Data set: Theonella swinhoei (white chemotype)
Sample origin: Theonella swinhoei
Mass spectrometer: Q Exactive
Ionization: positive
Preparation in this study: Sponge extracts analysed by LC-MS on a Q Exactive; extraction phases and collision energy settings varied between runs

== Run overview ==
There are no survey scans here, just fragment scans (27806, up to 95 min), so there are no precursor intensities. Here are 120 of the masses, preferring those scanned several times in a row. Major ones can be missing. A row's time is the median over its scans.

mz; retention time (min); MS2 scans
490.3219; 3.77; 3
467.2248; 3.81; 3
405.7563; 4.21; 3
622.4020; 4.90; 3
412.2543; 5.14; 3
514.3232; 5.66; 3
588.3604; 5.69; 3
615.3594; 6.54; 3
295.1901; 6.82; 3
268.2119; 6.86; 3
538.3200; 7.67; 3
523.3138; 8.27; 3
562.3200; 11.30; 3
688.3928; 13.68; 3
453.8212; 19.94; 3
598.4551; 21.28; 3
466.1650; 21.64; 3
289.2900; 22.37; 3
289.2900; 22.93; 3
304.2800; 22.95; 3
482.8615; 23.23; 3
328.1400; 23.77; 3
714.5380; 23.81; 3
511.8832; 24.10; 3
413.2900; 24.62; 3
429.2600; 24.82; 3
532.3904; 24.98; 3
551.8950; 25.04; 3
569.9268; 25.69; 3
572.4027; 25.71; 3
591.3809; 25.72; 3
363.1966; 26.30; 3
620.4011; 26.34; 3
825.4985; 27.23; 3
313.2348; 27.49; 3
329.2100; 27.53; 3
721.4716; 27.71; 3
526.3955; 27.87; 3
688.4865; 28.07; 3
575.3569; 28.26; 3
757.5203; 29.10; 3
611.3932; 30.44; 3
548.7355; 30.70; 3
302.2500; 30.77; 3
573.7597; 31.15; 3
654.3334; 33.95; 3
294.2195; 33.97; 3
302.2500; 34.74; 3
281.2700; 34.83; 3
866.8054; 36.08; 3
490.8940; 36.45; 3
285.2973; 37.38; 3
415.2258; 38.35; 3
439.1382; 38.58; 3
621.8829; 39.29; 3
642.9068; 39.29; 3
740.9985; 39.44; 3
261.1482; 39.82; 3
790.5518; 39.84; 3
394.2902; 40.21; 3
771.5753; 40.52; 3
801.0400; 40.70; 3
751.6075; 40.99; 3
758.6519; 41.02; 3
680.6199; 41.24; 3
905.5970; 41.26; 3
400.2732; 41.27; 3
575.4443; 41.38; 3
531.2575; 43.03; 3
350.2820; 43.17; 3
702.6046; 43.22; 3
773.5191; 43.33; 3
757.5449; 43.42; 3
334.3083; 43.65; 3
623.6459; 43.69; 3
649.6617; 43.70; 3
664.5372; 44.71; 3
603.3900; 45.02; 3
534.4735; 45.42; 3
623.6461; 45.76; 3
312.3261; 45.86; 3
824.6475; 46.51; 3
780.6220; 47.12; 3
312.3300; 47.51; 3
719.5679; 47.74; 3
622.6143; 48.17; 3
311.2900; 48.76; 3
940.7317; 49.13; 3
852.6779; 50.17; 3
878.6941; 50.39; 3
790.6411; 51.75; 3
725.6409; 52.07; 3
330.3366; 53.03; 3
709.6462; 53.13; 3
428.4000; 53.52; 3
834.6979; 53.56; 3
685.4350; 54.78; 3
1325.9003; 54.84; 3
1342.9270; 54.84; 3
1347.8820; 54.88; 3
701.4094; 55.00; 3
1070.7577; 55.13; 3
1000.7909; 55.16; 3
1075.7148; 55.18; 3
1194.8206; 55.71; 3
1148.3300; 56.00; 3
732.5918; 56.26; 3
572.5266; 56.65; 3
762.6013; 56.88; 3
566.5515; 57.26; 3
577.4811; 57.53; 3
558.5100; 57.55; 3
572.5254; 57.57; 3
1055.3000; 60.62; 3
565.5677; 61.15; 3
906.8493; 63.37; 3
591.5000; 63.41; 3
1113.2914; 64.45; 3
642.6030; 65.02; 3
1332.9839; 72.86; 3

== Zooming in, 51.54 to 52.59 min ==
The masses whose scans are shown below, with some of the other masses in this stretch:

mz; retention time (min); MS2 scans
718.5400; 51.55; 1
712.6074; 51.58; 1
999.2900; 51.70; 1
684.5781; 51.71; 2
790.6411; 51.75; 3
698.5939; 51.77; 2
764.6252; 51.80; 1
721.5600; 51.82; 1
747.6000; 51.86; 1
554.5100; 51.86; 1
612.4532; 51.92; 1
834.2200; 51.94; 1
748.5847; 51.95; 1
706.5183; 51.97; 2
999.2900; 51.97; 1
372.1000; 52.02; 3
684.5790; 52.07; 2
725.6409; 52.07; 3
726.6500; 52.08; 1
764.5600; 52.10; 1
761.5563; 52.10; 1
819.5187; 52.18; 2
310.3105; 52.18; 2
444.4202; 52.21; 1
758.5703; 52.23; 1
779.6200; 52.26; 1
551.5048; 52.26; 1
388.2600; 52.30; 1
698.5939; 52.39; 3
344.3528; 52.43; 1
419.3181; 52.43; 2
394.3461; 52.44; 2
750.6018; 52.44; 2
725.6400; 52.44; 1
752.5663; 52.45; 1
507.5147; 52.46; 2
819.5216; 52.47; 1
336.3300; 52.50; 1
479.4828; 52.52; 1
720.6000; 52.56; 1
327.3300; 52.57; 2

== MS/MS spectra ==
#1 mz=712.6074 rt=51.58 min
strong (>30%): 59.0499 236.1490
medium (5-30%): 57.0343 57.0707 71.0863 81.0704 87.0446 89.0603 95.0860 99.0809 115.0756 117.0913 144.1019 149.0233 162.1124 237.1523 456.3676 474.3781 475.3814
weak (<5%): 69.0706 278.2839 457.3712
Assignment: Level 3: DGTS 32:0 | C42H81NO7 | [M+H]+.
Fragment ions:
  162.1124 C7H16NO3+
  149.0233 C8H5O3+
  144.1019 C7H14NO2+
  117.0913 C6H13O2+
  115.0756 C6H11O2+
  99.0809 C6H11O+
  95.0860 C7H11+
  87.0446 C4H7O2+
  81.0704 C6H9+
  71.0863 C5H11+
  69.0706 C5H9+
  59.0499 C3H7O+
  57.0707 C4H9+
  57.0343 C3H5O+

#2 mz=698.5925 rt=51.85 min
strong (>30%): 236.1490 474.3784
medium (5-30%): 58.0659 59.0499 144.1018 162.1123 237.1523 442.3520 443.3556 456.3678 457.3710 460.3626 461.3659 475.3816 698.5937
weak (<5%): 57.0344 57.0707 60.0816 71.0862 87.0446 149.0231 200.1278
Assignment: DGTS or DGTA betaine lipid; DGTS 31:0; C41H79NO7; [M+H]+.
Fragment ions:
  698.5937 precursor
  162.1123 C7H16NO3+
  144.1018 C7H14NO2+
  59.0499 C3H7O+
  58.0659 C3H8N+

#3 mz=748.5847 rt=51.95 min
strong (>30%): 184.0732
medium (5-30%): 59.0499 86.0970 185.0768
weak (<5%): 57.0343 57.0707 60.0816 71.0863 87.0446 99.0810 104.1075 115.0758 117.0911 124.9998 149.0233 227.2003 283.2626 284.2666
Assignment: Level 3: PC 33:0 | C41H82NO8P | [M+H]+.
Fragment ions:
  184.0732 C5H15NO4P+
  124.9998 C2H6O4P+
  86.0970 C5H12N+
  59.0499 C3H7O+

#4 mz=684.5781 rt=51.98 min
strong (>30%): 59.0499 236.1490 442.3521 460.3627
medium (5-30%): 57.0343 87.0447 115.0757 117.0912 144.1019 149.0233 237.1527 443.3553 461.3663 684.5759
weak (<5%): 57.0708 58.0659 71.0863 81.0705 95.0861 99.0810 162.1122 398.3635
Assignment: Level 3: DGTS 30:0 | C40H77NO7 | [M+H]+. Sum composition; the individual chains are not resolved.
Fragment ions:
  684.5759 precursor
  149.0233 C8H5O3+
  144.1019 C7H14NO2+
  117.0912 C6H13O2+
  115.0757 C6H11O2+
  99.0810 C6H11O+
  87.0447 C4H7O2+
  59.0499 C3H7O+
  58.0659 C3H8N+
  57.0343 C3H5O+

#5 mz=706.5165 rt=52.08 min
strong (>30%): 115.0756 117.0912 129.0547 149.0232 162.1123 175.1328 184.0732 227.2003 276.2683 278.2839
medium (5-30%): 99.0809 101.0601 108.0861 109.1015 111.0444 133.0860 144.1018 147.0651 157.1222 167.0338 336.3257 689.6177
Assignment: Fragments with one fitting formula: 117.0912 C6H13O2+, 115.0756 C6H11O2+, 111.0444 C6H7O2+, 109.1015 C8H13+, 101.0601 C5H9O2+, 99.0809 C6H11O+.

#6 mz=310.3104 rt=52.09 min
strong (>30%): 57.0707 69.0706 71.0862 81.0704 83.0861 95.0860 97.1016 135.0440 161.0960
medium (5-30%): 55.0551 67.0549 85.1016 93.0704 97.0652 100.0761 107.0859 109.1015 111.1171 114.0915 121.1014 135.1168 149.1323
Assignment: Fragments with one fitting formula: 114.0915 C6H12NO+, 111.1171 C8H15+, 109.1015 C8H13+, 107.0859 C8H11+, 100.0761 C5H10NO+, 97.1016 C7H13+, 97.0652 C6H9O+, 95.0860 C7H11+, 93.0704 C7H9+, 85.1016 C6H13+, 83.0861 C6H11+, 81.0704 C6H9+, 71.0862 C5H11+, 69.0706 C5H9+, 67.0549 C5H7+, 57.0707 C4H9+.

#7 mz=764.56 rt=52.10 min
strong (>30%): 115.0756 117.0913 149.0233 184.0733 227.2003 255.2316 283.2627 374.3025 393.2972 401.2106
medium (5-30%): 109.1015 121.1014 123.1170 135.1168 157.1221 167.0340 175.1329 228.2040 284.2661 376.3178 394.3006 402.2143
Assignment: Fragments with one fitting formula: 135.1168 C10H15+, 123.1170 C9H15+, 121.1014 C9H13+, 117.0913 C6H13O2+, 115.0756 C6H11O2+, 109.1015 C8H13+.

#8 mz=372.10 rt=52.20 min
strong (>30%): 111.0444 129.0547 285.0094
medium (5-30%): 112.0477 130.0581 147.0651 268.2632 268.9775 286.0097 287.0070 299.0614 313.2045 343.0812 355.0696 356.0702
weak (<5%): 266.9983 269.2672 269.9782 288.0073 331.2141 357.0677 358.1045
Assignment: Fragments with one fitting formula: 129.0547 C6H9O3+, 111.0444 C6H7O2+.

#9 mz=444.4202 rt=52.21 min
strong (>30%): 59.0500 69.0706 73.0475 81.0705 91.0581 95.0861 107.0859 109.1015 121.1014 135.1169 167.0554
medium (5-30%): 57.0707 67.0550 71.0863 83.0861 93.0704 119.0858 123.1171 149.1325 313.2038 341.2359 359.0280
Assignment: Fragments with one fitting formula: 149.1325 C11H17+, 135.1169 C10H15+, 123.1171 C9H15+, 121.1014 C9H13+, 119.0858 C9H11+, 109.1015 C8H13+, 107.0859 C8H11+, 95.0861 C7H11+, 93.0704 C7H9+, 83.0861 C6H11+, 81.0705 C6H9+, 71.0863 C5H11+, 69.0706 C5H9+, 67.0550 C5H7+, 59.0500 C3H7O+, 57.0707 C4H9+.

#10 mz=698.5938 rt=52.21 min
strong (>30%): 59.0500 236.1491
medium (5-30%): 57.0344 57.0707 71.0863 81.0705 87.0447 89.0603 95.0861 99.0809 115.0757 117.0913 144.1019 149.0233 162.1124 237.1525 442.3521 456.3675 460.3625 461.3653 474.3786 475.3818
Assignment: Lipid: DGTS 31:0 (C41H79NO7, [M+H]+). Sum composition; the individual chains are not resolved.
Fragment ions:
  162.1124 C7H16NO3+
  149.0233 C8H5O3+
  144.1019 C7H14NO2+
  117.0913 C6H13O2+
  115.0757 C6H11O2+
  99.0809 C6H11O+
  95.0861 C7H11+
  87.0447 C4H7O2+
  81.0705 C6H9+
  71.0863 C5H11+
  59.0500 C3H7O+
  57.0707 C4H9+
  57.0344 C3H5O+

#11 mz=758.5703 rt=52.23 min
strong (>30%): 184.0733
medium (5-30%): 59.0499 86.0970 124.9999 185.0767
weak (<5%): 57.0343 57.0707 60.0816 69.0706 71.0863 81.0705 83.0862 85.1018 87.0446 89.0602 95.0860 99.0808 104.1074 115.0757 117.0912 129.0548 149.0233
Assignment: Level 3: PC 34:2 | C42H80NO8P | [M+H]+.
Fragment ions:
  184.0733 C5H15NO4P+
  124.9999 C2H6O4P+
  86.0970 C5H12N+
  59.0499 C3H7O+

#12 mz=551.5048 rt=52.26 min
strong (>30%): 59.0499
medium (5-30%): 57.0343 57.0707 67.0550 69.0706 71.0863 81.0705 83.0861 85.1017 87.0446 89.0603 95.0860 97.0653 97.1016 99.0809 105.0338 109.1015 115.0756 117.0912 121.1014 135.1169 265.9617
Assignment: Fragments with one fitting formula: 135.1169 C10H15+, 121.1014 C9H13+, 117.0912 C6H13O2+, 115.0756 C6H11O2+, 109.1015 C8H13+, 99.0809 C6H11O+, 97.1016 C7H13+, 97.0653 C6H9O+, 95.0860 C7H11+, 89.0603 C4H9O2+, 87.0446 C4H7O2+, 85.1017 C6H13+, 83.0861 C6H11+, 81.0705 C6H9+, 71.0863 C5H11+, 69.0706 C5H9+, 67.0550 C5H7+, 59.0499 C3H7O+, 57.0707 C4H9+, 57.0343 C3H5O+.

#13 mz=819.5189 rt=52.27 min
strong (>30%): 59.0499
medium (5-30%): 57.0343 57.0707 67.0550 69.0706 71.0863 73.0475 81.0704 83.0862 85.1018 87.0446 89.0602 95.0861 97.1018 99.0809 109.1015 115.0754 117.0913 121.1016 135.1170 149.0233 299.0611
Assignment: Fragments with one fitting formula: 135.1170 C10H15+, 121.1016 C9H13+, 117.0913 C6H13O2+, 115.0754 C6H11O2+, 109.1015 C8H13+, 99.0809 C6H11O+, 97.1018 C7H13+, 95.0861 C7H11+, 89.0602 C4H9O2+, 87.0446 C4H7O2+, 85.1018 C6H13+, 83.0862 C6H11+, 81.0704 C6H9+, 71.0863 C5H11+, 69.0706 C5H9+, 67.0550 C5H7+, 59.0499 C3H7O+, 57.0707 C4H9+, 57.0343 C3H5O+.

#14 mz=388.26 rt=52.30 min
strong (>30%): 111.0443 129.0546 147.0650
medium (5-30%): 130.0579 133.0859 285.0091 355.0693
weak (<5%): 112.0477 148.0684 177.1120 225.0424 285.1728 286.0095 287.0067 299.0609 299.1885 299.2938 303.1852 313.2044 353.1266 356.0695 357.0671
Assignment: Fragments with one fitting formula: 111.0443 C6H7O2+.

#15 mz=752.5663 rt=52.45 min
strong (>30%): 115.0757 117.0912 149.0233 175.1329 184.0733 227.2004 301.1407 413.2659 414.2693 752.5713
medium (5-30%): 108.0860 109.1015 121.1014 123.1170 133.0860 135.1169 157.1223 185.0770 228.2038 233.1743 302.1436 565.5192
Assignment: Fragments with one fitting formula: 135.1169 C10H15+, 123.1170 C9H15+, 121.1014 C9H13+, 117.0912 C6H13O2+, 115.0757 C6H11O2+, 109.1015 C8H13+.

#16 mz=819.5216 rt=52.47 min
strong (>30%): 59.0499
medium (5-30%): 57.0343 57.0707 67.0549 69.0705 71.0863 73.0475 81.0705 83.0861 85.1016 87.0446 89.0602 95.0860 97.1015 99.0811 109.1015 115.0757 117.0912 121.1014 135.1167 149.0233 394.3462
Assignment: Fragments with one fitting formula: 121.1014 C9H13+, 117.0912 C6H13O2+, 115.0757 C6H11O2+, 109.1015 C8H13+, 99.0811 C6H11O+, 97.1015 C7H13+, 95.0860 C7H11+, 89.0602 C4H9O2+, 87.0446 C4H7O2+, 85.1016 C6H13+, 83.0861 C6H11+, 81.0705 C6H9+, 71.0863 C5H11+, 69.0705 C5H9+, 67.0549 C5H7+, 59.0499 C3H7O+, 57.0707 C4H9+, 57.0343 C3H5O+.

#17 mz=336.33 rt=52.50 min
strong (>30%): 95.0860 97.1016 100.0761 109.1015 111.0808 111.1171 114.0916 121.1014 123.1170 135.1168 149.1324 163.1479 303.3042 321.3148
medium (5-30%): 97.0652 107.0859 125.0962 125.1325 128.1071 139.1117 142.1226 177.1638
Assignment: Fragments with one fitting formula: 135.1168 C10H15+, 125.1325 C9H17+, 123.1170 C9H15+, 121.1014 C9H13+, 114.0916 C6H12NO+, 111.1171 C8H15+, 111.0808 C7H11O+, 109.1015 C8H13+, 107.0859 C8H11+, 100.0761 C5H10NO+, 97.1016 C7H13+, 97.0652 C6H9O+, 95.0860 C7H11+.

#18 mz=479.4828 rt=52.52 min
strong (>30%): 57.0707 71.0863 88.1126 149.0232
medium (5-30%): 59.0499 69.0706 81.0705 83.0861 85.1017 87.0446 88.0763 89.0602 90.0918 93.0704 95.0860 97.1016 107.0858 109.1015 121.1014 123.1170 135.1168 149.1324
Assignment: Fragments with one fitting formula: 135.1168 C10H15+, 123.1170 C9H15+, 121.1014 C9H13+, 109.1015 C8H13+, 107.0858 C8H11+, 97.1016 C7H13+, 95.0860 C7H11+, 93.0704 C7H9+, 90.0918 C4H12NO+, 89.0602 C4H9O2+, 88.1126 C5H14N+, 88.0763 C4H10NO+, 87.0446 C4H7O2+, 85.1017 C6H13+, 83.0861 C6H11+, 81.0705 C6H9+, 71.0863 C5H11+, 69.0706 C5H9+, 59.0499 C3H7O+, 57.0707 C4H9+.

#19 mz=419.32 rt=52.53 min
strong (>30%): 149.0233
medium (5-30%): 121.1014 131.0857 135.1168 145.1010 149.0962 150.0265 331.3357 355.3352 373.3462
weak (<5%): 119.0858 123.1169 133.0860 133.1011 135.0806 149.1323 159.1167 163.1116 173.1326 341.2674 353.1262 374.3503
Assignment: Fragments with one fitting formula: 135.1168 C10H15+, 131.0857 C10H11+, 121.1014 C9H13+.

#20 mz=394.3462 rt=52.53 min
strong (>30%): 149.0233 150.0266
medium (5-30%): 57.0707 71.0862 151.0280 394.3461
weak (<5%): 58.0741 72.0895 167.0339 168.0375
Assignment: Fragments with one fitting formula: 71.0862 C5H11+, 57.0707 C4H9+.

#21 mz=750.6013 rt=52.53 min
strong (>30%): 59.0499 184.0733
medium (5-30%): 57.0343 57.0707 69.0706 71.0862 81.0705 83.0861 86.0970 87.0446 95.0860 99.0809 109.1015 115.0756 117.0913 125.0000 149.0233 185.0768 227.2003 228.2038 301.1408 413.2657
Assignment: Fragments with one fitting formula: 117.0913 C6H13O2+, 115.0756 C6H11O2+, 109.1015 C8H13+, 99.0809 C6H11O+, 95.0860 C7H11+, 87.0446 C4H7O2+, 86.0970 C5H12N+, 83.0861 C6H11+, 81.0705 C6H9+, 71.0862 C5H11+, 69.0706 C5H9+, 59.0499 C3H7O+, 57.0707 C4H9+, 57.0343 C3H5O+.

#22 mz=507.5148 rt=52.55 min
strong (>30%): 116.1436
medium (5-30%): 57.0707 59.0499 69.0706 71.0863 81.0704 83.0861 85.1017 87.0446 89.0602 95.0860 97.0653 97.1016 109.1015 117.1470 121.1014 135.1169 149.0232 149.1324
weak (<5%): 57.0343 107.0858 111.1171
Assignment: Fragments with one fitting formula: 135.1169 C10H15+, 121.1014 C9H13+, 116.1436 C7H18N+, 109.1015 C8H13+, 97.1016 C7H13+, 97.0653 C6H9O+, 95.0860 C7H11+, 89.0602 C4H9O2+, 87.0446 C4H7O2+, 85.1017 C6H13+, 83.0861 C6H11+, 81.0704 C6H9+, 71.0863 C5H11+, 69.0706 C5H9+, 59.0499 C3H7O+, 57.0707 C4H9+.

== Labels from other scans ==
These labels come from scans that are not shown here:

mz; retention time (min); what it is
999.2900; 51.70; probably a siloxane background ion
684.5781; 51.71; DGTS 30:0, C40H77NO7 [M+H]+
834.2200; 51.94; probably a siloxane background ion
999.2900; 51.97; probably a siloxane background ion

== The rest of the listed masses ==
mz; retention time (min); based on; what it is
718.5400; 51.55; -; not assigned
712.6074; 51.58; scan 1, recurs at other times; DGTS 32:0, C42H81NO7 [M+H]+ (perhaps background, or a peak's tail)
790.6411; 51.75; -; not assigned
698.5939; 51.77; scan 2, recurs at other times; DGTS 31:0, C41H79NO7 [M+H]+ (perhaps background, or a peak's tail)
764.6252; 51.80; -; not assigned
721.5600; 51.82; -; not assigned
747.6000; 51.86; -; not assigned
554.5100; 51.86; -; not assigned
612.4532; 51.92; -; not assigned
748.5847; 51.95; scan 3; PC 33:0, C41H82NO8P [M+H]+
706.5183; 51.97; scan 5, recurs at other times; not assigned (perhaps background, or a peak's tail)
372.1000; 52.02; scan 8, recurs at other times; not assigned (perhaps background, or a peak's tail)
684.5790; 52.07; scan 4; DGTS 30:0, C40H77NO7 [M+H]+
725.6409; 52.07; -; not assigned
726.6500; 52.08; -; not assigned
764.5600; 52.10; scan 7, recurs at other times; not assigned (perhaps background, or a peak's tail)
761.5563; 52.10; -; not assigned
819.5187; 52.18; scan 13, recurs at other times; not assigned (perhaps background, or a peak's tail)
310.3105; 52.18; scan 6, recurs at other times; not assigned (perhaps background, or a peak's tail)
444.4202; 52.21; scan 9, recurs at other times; not assigned (perhaps background, or a peak's tail)
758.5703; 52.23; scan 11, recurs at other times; PC 34:2, C42H80NO8P [M+H]+ (perhaps background, or a peak's tail)
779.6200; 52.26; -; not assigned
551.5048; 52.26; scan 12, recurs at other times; not assigned (perhaps background, or a peak's tail)
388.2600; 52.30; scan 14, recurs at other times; not assigned (perhaps background, or a peak's tail)
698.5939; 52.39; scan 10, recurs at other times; DGTS 31:0, C41H79NO7 [M+H]+ (perhaps background, or a peak's tail)
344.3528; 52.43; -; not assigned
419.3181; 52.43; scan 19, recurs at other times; not assigned (perhaps background, or a peak's tail)
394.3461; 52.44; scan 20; not assigned
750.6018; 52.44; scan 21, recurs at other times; not assigned (perhaps background, or a peak's tail)
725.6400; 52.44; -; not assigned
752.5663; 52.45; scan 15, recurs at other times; not assigned (perhaps background, or a peak's tail)
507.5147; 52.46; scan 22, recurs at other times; not assigned (perhaps background, or a peak's tail)
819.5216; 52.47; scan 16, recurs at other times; not assigned (perhaps background, or a peak's tail)
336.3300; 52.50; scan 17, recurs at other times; not assigned (perhaps background, or a peak's tail)
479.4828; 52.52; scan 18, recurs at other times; not assigned (perhaps background, or a peak's tail)
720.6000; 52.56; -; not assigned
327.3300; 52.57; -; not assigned